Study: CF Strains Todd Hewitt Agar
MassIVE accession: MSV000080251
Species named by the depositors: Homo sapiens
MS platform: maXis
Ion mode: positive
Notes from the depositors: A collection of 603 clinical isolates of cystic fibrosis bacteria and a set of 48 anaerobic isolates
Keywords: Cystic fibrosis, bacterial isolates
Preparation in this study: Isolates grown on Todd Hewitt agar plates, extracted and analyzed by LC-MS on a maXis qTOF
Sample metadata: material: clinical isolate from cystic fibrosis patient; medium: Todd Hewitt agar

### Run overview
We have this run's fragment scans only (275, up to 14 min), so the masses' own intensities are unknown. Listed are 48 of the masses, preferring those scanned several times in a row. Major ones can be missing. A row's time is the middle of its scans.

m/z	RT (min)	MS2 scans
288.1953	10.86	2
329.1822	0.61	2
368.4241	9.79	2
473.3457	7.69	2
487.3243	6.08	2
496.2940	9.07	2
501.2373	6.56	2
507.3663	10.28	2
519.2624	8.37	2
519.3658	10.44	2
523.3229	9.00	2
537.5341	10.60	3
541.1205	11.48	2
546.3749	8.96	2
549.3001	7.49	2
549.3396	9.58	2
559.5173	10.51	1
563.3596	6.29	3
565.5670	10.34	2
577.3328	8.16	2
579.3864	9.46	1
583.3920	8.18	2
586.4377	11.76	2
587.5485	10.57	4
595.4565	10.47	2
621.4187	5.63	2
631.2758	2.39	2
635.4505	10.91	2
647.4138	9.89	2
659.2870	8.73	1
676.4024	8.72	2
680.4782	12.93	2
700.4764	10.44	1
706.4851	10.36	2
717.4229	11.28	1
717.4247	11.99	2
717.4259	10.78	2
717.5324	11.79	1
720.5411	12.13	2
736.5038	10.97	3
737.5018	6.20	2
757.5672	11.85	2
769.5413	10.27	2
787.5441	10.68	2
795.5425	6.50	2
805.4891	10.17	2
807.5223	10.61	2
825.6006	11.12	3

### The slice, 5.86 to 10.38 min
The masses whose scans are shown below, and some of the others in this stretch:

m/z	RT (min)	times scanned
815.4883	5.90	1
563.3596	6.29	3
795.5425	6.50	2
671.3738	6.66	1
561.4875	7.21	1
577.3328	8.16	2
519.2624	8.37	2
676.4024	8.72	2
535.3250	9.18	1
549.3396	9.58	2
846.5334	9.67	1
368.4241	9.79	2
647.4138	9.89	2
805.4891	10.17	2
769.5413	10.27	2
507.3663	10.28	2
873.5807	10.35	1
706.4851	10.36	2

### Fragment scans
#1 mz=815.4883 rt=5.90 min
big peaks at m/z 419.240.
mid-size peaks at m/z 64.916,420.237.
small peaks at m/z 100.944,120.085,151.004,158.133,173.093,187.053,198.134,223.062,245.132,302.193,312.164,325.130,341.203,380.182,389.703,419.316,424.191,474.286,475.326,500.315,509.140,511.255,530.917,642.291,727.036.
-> Ion formula probably C44H72NaO12+. This scan alone may not settle the call.
Assigned peaks: 173.093: C10H14NaO+ | 245.132: C19H17+ | 419.316: C26H43O4+ | 511.255: C26H39O10+

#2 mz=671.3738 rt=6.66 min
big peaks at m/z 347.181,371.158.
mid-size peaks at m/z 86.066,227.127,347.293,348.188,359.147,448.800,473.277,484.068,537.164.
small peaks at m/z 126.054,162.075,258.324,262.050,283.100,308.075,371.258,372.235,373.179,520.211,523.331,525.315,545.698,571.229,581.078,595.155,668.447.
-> Ion formula probably C36H56NaO10+.
Assigned peaks: 227.127: C12H19O4+ | 283.100: C10H19O9+ | 373.179: C16H30NaO8+ | 525.315: C30H46NaO6+ (C6H10O4 lost)

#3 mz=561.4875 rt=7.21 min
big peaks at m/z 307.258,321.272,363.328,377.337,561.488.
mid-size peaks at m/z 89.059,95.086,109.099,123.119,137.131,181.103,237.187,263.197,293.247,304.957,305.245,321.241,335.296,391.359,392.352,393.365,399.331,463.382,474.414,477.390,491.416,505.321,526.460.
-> Ion formula probably C36H65O4+. This spectrum alone may not be enough to confirm it.

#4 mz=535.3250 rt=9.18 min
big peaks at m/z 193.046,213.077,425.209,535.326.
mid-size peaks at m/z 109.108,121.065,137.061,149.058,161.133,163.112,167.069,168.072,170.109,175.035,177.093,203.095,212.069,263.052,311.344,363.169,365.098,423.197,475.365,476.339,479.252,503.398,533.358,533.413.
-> Low-mass fragments fit 163.112 C11H15O+, 161.133 C12H17+, 121.065 C8H9O+. No formula scored well. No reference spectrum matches.

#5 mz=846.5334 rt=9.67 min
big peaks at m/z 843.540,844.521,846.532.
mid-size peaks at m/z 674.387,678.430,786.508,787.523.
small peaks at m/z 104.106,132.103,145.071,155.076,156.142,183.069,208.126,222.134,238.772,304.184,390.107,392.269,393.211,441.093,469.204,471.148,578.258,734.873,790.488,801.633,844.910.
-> Neutral losses: C2H4O2 to 786.508. Low-mass fragments fit 132.103 C6H14NO2+, 104.106 C5H14NO+. Often a marker: 104.106 (choline); isomers are possible. No formula scored well. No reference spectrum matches.

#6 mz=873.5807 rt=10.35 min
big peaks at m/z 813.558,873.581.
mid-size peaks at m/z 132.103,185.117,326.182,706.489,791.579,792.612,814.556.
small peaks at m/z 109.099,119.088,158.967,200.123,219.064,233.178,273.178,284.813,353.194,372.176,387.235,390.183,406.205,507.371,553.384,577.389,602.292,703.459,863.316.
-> Neutral losses: C2H4O2 to 813.558. Low-mass fragments fit 132.103 C6H14NO2+. No formula scored well. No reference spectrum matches.

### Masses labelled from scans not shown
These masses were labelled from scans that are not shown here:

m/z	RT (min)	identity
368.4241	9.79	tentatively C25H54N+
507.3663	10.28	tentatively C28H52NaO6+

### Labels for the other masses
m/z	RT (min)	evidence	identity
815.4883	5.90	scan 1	tentatively C44H72NaO12+
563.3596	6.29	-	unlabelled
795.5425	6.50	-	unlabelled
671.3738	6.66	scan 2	tentatively C36H56NaO10+
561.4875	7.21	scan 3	tentatively C36H65O4+
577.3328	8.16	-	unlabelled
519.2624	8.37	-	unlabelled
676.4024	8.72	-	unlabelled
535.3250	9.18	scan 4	unlabelled
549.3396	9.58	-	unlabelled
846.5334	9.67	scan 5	unlabelled
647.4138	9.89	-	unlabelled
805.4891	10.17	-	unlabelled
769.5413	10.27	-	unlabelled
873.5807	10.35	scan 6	unlabelled
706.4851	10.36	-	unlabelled